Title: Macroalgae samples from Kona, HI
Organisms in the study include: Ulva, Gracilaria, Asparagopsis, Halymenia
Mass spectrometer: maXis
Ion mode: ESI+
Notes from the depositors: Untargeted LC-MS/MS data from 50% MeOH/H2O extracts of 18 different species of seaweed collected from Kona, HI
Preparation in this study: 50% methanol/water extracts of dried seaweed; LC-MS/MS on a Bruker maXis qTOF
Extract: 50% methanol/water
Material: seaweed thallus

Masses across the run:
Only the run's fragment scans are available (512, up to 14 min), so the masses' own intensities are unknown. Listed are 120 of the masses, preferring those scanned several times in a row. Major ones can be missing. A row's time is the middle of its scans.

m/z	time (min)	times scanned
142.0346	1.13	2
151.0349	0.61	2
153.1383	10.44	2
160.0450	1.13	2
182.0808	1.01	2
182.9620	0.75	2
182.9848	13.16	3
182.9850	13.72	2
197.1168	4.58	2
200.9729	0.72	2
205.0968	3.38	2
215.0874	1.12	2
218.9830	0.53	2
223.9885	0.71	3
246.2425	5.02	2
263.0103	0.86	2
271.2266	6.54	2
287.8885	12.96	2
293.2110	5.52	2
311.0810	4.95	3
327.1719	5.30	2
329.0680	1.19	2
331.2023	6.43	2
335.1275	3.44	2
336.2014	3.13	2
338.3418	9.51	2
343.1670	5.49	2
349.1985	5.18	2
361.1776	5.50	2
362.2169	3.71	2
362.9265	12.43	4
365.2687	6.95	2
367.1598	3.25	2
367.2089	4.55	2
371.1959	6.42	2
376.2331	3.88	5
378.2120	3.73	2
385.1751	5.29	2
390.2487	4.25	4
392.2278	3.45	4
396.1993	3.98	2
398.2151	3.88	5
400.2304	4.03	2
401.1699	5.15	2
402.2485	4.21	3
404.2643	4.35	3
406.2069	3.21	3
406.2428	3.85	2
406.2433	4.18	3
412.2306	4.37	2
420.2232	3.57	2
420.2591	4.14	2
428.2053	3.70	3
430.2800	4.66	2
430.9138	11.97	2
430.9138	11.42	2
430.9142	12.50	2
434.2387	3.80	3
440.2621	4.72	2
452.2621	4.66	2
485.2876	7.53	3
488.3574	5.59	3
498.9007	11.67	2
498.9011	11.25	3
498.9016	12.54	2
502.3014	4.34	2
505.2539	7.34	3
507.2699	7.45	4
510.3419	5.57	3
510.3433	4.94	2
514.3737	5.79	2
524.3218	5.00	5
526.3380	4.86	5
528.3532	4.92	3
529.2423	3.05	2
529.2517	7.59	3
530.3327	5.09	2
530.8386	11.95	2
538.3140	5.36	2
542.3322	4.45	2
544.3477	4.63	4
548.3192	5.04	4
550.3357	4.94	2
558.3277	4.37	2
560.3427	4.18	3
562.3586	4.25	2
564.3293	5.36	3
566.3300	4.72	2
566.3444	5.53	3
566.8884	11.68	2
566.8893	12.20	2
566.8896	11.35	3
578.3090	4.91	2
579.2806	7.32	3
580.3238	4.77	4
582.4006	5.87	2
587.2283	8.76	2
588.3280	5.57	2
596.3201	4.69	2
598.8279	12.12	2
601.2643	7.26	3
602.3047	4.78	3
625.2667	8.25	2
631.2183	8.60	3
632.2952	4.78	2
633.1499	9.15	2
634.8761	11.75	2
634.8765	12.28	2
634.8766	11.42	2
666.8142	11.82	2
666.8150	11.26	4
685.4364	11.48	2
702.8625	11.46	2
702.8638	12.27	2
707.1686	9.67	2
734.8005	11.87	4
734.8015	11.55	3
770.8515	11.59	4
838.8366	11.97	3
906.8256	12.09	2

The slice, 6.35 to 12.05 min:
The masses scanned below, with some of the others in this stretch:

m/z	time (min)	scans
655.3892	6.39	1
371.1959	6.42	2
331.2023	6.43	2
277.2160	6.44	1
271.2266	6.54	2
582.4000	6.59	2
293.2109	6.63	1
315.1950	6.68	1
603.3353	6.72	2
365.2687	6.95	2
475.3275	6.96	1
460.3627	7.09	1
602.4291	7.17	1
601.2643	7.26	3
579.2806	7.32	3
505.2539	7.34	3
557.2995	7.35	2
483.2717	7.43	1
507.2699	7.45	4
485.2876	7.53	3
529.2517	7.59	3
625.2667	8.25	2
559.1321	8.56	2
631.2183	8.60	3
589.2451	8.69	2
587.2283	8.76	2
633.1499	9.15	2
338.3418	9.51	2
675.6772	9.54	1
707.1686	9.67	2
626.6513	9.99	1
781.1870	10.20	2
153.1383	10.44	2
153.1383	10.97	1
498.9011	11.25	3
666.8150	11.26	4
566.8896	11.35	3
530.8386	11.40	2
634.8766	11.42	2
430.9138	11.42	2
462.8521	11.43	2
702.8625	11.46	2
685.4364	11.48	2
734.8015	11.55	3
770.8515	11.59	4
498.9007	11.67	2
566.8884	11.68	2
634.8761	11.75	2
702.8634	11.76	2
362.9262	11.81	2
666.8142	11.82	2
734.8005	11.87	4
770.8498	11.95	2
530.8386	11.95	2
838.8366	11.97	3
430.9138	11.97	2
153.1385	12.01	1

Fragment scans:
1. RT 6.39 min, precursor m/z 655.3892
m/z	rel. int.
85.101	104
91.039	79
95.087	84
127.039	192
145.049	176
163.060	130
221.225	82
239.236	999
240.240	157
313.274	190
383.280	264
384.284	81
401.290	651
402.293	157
Best ion formula, uncertain: C31H59O14+.
Fragment ions:
85.101 C6H13+
91.039 C3H7O3+
127.039 C6H7O3+
145.049 C6H9O4+
163.060 C6H11O5+
239.236 C16H31O+
313.274 C19H37O3+
383.280 C22H39O5+
401.290 C22H41O6+

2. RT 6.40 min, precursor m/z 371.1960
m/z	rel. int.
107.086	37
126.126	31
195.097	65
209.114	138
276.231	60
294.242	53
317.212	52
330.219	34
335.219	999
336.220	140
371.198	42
C18H33ClNaO4+; most likely C18H33ClO4 as [M+Na]+. No structure assigned. A better scan would help confirm this. Estimated probability 0.81.
Fragment ions:
209.114 C10H18NaO3+
335.219 C18H32NaO4+ (HCl lost)
371.198 precursor

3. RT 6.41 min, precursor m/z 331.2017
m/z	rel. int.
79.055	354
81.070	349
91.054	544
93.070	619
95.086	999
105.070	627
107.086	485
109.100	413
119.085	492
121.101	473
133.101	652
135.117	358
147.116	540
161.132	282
Fragments with one fitting formula: 147.116 C11H15+, 135.117 C10H15+, 133.101 C10H13+, 121.101 C9H13+, 119.085 C9H11+, 109.100 C8H13+, 107.086 C8H11+, 105.070 C8H9+, 95.086 C7H11+, 93.070 C7H9+, 91.054 C7H7+, 81.070 C6H9+, 79.055 C6H7+. Possible markers: 91.054 (benzyl or tropylium).

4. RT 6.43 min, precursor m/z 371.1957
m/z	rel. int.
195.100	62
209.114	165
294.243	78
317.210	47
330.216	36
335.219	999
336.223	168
C18H33ClNaO4+; most likely C18H33ClO4 as [M+Na]+. No structure assigned. A better scan would help confirm this. Estimated probability 0.81.
Fragment ions:
209.114 C10H18NaO3+
335.219 C18H32NaO4+ (HCl lost)

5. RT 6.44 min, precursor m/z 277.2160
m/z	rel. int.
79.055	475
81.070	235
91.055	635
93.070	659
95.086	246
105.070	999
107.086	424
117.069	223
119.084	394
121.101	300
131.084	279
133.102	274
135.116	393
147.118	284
The ion is C18H29O2+. Estimated probability 1.00.
Fragment ions:
79.055 C6H7+
81.070 C6H9+
91.055 C7H7+
93.070 C7H9+
95.086 C7H11+
105.070 C8H9+
107.086 C8H11+
117.069 C9H9+
119.084 C9H11+
121.101 C9H13+
133.102 C10H13+

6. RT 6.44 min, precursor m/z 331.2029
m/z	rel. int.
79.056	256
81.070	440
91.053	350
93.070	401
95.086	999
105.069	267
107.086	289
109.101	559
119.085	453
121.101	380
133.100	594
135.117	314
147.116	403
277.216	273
Fragments with one fitting formula: 147.116 C11H15+, 135.117 C10H15+, 121.101 C9H13+, 119.085 C9H11+, 109.101 C8H13+, 107.086 C8H11+, 105.069 C8H9+, 95.086 C7H11+, 93.070 C7H9+, 81.070 C6H9+.

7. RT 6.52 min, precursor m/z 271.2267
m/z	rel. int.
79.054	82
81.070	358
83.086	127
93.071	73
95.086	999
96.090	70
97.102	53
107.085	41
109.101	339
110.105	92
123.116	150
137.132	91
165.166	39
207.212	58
C16H31O3+; most likely C16H30O3 as [M+H]+. No structure assigned. Estimated probability 0.84.
Fragment ions:
79.054 C6H7+
81.070 C6H9+
83.086 C6H11+
95.086 C7H11+
97.102 C7H13+
107.085 C8H11+
109.101 C8H13+
123.116 C9H15+
137.132 C10H17+

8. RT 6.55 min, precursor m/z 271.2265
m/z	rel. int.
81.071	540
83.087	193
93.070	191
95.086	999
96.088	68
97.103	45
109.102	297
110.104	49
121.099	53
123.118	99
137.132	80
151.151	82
C16H31O3+; most likely C16H30O3 as [M+H]+. No structure assigned. Estimated probability 0.84.
Fragment ions:
81.071 C6H9+
93.070 C7H9+
95.086 C7H11+
109.102 C8H13+
123.118 C9H15+
137.132 C10H17+

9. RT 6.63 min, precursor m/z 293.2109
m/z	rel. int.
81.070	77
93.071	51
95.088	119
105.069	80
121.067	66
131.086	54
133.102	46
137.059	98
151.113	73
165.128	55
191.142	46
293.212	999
Best ion formula, uncertain: C18H29O3+. Estimated probability 0.73.
Structure candidates for C18H28O3 [M+H]+, most likely first:
Mueggelone, CCC=CCC1OC1C=CC1CCCCCCCC(=O)O1, p=0.17
17beta-Hydroxy-2-oxa-5alpha-androstan-3-one, CC12CCC3C(CCC4CC(=O)OCC43C)C1CCC2O, p=0.04
other, p=0.79
Fragment ions:
81.070 C6H9+
105.069 C8H9+
131.086 C10H11+
137.059 C8H9O2+
151.113 C10H15O+
165.128 C11H17O+
191.142 C13H19O+
293.212 precursor

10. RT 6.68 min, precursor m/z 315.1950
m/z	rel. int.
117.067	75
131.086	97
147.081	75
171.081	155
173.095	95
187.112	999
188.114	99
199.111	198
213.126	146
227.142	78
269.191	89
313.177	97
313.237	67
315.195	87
C20H26O3, seen as [M+H]+. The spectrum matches 1,4a-dimethyl-9-oxo-7-propan-2-yl-3,4,10,10a-tetrahydro-2H-phenanthrene-1-carboxylic acid, CC(C)c1ccc2c(c1)C(=O)CC1C(C)(C(=O)O)CCCC21C (MSI level 2).
Fragment ions:
131.086 C10H11+
147.081 C10H11O+
171.081 C12H11O+
187.112 C13H15O+
199.111 C14H15O+
213.126 C15H17O+
315.195 precursor

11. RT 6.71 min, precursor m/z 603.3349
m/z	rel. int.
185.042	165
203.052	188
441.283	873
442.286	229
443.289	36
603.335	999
C28H52NaO12+; most likely C28H52O12 as [M+Na]+. No structure assigned. Estimated probability 0.98.
Fragment ions:
185.042 C6H10NaO5+
203.052 C6H12NaO6+
441.283 C22H42NaO7+
603.335 precursor

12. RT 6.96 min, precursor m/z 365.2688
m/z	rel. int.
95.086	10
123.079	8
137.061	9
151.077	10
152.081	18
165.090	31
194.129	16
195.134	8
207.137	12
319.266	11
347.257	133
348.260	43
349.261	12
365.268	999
C22H37O4+; most likely C22H36O4 as [M+H]+. No structure assigned. A better scan would help confirm this. Estimated probability 0.78.
Fragment ions:
95.086 C7H11+
123.079 C8H11O+
165.090 C10H13O2+
207.137 C13H19O2+
347.257 C22H35O3+ (H2O lost)
365.268 precursor

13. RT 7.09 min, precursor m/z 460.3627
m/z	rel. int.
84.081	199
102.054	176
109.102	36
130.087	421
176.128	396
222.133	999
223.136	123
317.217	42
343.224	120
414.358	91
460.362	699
C25H50NO6+ fits the precursor's mass; [M+H]+ of C25H49NO6. Structure not assigned.
Fragment ions:
84.081 C5H10N+
102.054 C4H8NO2+
130.087 C6H12NO2+
176.128 C8H18NO3+
222.133 C9H20NO5+
414.358 C24H48NO4+ (CH2O2 lost)
460.362 precursor

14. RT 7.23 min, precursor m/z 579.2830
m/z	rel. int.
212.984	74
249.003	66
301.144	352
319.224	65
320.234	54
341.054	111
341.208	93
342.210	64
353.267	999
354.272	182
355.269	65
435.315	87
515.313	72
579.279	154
Tentatively the lipid SQMG 16:0 (C25H48O11S, [M+Na]+). A better scan would help confirm this. Estimated probability 0.63.
Fragment ions:
319.224 C18H32NaO3+
341.054 C11H17O10S+
353.267 C19H38NaO4+
579.279 precursor

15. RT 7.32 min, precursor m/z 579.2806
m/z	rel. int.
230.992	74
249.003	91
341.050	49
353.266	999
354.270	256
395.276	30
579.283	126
Probably SQMG 16:0, C25H48O11S, as [M+Na]+. Estimated probability 0.75.
Fragment ions:
341.050 C9H18NaO10S+
353.266 C19H38NaO4+
579.283 precursor

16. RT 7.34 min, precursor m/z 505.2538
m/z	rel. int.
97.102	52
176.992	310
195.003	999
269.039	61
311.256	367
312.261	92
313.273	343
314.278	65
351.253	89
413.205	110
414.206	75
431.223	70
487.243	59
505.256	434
C22H43NaO9P+; most likely C22H43O9P as [M+Na]+. No structure assigned. Estimated probability 0.98.
Fragment ions:
97.102 C7H13+
176.992 C3H7NaO5P+
195.003 C3H9NaO6P+
311.256 C17H36NaO3+
313.273 C19H37O3+
351.253 C21H35O4+
413.205 C19H35NaO6P+ (C3H8O3 lost)
487.243 C22H41NaO8P+ (H2O lost)
505.256 precursor

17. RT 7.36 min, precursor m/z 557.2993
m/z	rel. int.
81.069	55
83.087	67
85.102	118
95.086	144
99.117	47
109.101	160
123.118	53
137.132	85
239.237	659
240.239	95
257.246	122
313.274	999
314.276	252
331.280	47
Elutes with scan 15, and the two masses fit one molecule, C25H48O11S, as [M+Na]+ there and [M+H]+ here. Tentatively the lipid SQMG 16:0 (C25H48O11S, [M+H]+). Estimated probability 0.66.
Fragment ions:
81.069 C6H9+
95.086 C7H11+
99.117 C7H15+
109.101 C8H13+
137.132 C10H17+
239.237 C16H31O+
257.246 C16H33O2+
313.274 C19H37O3+

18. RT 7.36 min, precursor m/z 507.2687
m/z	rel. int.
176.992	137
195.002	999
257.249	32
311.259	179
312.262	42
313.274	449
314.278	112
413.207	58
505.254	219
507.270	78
Probably LPG 16:0, C22H45O9P, as [M+Na]+. Estimated probability 0.82.
Fragment ions:
176.992 C3H7NaO5P+
195.002 C3H9NaO6P+
311.259 C19H35O3+
313.274 C19H37O3+
507.270 precursor

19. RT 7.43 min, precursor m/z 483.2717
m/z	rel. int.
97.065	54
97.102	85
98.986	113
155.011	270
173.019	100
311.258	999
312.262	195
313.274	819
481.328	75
Tentatively the lipid LPG 16:1 (C22H43O9P, [M+H]+). Estimated probability 0.56.
Fragment ions:
97.065 C6H9O+
155.011 C3H8O5P+
311.258 C19H35O3+
313.274 C19H37O3+

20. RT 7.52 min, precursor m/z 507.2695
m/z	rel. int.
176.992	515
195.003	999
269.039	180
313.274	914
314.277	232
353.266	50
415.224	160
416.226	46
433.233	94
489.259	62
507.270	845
Lipid LPG 16:0 (C22H45O9P, [M+Na]+); chains and positions are not fixed. Estimated probability 0.92.
Fragment ions:
176.992 C3H7NaO5P+
195.003 C3H9NaO6P+
313.274 C19H37O3+
353.266 C19H38NaO4+
489.259 C22H43NaO8P+ (H2O lost)
507.270 precursor

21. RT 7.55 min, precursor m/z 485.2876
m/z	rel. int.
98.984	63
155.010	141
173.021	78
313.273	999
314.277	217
Lipid LPG 16:0 (C22H45O9P, [M+H]+), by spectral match. The spectrum gives chain length, not branching or attachment site.
Fragment ions:
155.010 C3H8O5P+
173.021 C3H10O6P+
313.273 C19H37O3+

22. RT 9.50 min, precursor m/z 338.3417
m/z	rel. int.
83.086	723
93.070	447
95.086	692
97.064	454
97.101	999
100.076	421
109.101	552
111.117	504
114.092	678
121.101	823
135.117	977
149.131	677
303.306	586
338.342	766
The ion is C22H44NO+. Estimated probability 1.00.
Fragment ions:
83.086 C6H11+
93.070 C7H9+
95.086 C7H11+
97.064 C6H9O+
97.101 C7H13+
100.076 C5H10NO+
109.101 C8H13+
111.117 C8H15+
114.092 C6H12NO+
121.101 C9H13+
135.117 C10H15+
149.131 C11H17+
303.306 C22H39+ (H2O + NH3 lost)
338.342 precursor

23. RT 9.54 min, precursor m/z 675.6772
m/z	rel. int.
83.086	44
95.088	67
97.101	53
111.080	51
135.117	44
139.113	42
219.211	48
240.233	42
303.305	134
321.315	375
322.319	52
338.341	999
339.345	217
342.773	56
The ion is C44H87N2O2+. Estimated probability 0.99.
Fragment ions:
83.086 C6H11+
97.101 C7H13+
111.080 C7H11O+
135.117 C10H15+
219.211 C16H27+
240.233 C15H30NO+
303.305 C22H39+
321.315 C22H41O+
338.341 C22H44NO+

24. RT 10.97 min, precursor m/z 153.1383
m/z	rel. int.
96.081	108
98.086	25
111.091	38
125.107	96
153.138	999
The ion is C9H17N2+. Estimated probability 1.00.
Fragment ions:
96.081 C6H10N+ (C3H7N lost)
111.091 C6H11N2+ (C3H6 lost)
125.107 C7H13N2+ (C2H4 lost)
153.138 precursor

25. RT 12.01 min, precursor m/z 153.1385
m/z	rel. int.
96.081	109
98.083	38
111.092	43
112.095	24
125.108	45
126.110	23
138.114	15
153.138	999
The ion is C9H17N2+. Estimated probability 1.00.
Fragment ions:
96.081 C6H10N+ (C3H7N lost)
111.092 C6H11N2+ (C3H6 lost)
153.138 precursor

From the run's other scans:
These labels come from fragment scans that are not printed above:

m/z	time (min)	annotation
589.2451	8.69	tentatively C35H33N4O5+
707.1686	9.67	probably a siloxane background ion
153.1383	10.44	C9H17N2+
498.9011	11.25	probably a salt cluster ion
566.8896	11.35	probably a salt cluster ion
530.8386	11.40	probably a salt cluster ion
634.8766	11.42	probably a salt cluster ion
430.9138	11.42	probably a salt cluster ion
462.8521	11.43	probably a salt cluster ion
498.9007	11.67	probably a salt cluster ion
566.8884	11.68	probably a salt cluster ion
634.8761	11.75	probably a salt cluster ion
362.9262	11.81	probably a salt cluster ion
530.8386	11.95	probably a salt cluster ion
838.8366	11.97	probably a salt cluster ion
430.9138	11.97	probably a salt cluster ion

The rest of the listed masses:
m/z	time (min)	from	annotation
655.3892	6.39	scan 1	tentatively C31H59O14+
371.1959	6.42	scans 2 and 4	probably C18H33ClO4 [M+Na]+
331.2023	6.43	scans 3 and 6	not assigned
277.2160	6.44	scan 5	C18H29O2+
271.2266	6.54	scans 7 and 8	probably C16H30O3 [M+H]+
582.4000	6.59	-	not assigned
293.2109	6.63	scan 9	tentatively C18H29O3+
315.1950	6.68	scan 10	putatively 1,4a-dimethyl-9-oxo-7-propan-2-yl-3,4,10,10a-tetrahydro-2H-phenanthrene-1-carboxylic acid, C20H26O3 [M+H]+
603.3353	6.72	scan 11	probably C28H52O12 [M+Na]+
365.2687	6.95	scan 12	probably C22H36O4 [M+H]+
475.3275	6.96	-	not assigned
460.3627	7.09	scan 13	probably C25H49NO6 [M+H]+
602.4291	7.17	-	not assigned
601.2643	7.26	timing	probably [M+2Na-H]+ of the molecule that gives 579.2806 (likely SQMG 16:0)
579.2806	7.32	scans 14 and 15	likely SQMG 16:0, C25H48O11S [M+Na]+
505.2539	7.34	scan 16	probably C22H43O9P [M+Na]+
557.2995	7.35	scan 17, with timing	probably [M+H]+ of the molecule that gives 579.2806 (likely SQMG 16:0)
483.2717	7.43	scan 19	tentatively LPG 16:1, C22H43O9P [M+H]+
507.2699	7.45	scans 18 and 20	likely LPG 16:0, C22H45O9P [M+Na]+
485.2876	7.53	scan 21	putatively LPG 16:0, C22H45O9P [M+H]+
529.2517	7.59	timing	probably [M+2Na-H]+ of the molecule that gives 485.2876 (putatively LPG 16:0)
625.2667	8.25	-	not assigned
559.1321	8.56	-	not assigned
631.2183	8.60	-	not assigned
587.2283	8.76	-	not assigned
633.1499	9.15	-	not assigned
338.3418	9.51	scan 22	C22H44NO+
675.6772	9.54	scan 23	C44H87N2O2+
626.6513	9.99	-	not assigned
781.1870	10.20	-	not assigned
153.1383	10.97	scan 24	C9H17N2+
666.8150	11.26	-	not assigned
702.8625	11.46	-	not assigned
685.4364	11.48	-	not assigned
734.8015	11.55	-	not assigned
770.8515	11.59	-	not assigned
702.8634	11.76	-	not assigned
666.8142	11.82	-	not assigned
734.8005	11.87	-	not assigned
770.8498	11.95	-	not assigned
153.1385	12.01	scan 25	C9H17N2+

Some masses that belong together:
- At 7.32 min, 3 masses probably come from one molecule, likely SQMG 16:0 (C25H48O11S): 579.2806 [M+Na]+, 557.2995 [M+H]+ and 601.2643 [M+2Na-H]+.
- At 7.53 min, 2 masses probably come from one molecule, putatively LPG 16:0 (C22H45O9P): 485.2876 [M+H]+ and 529.2517 [M+2Na-H]+.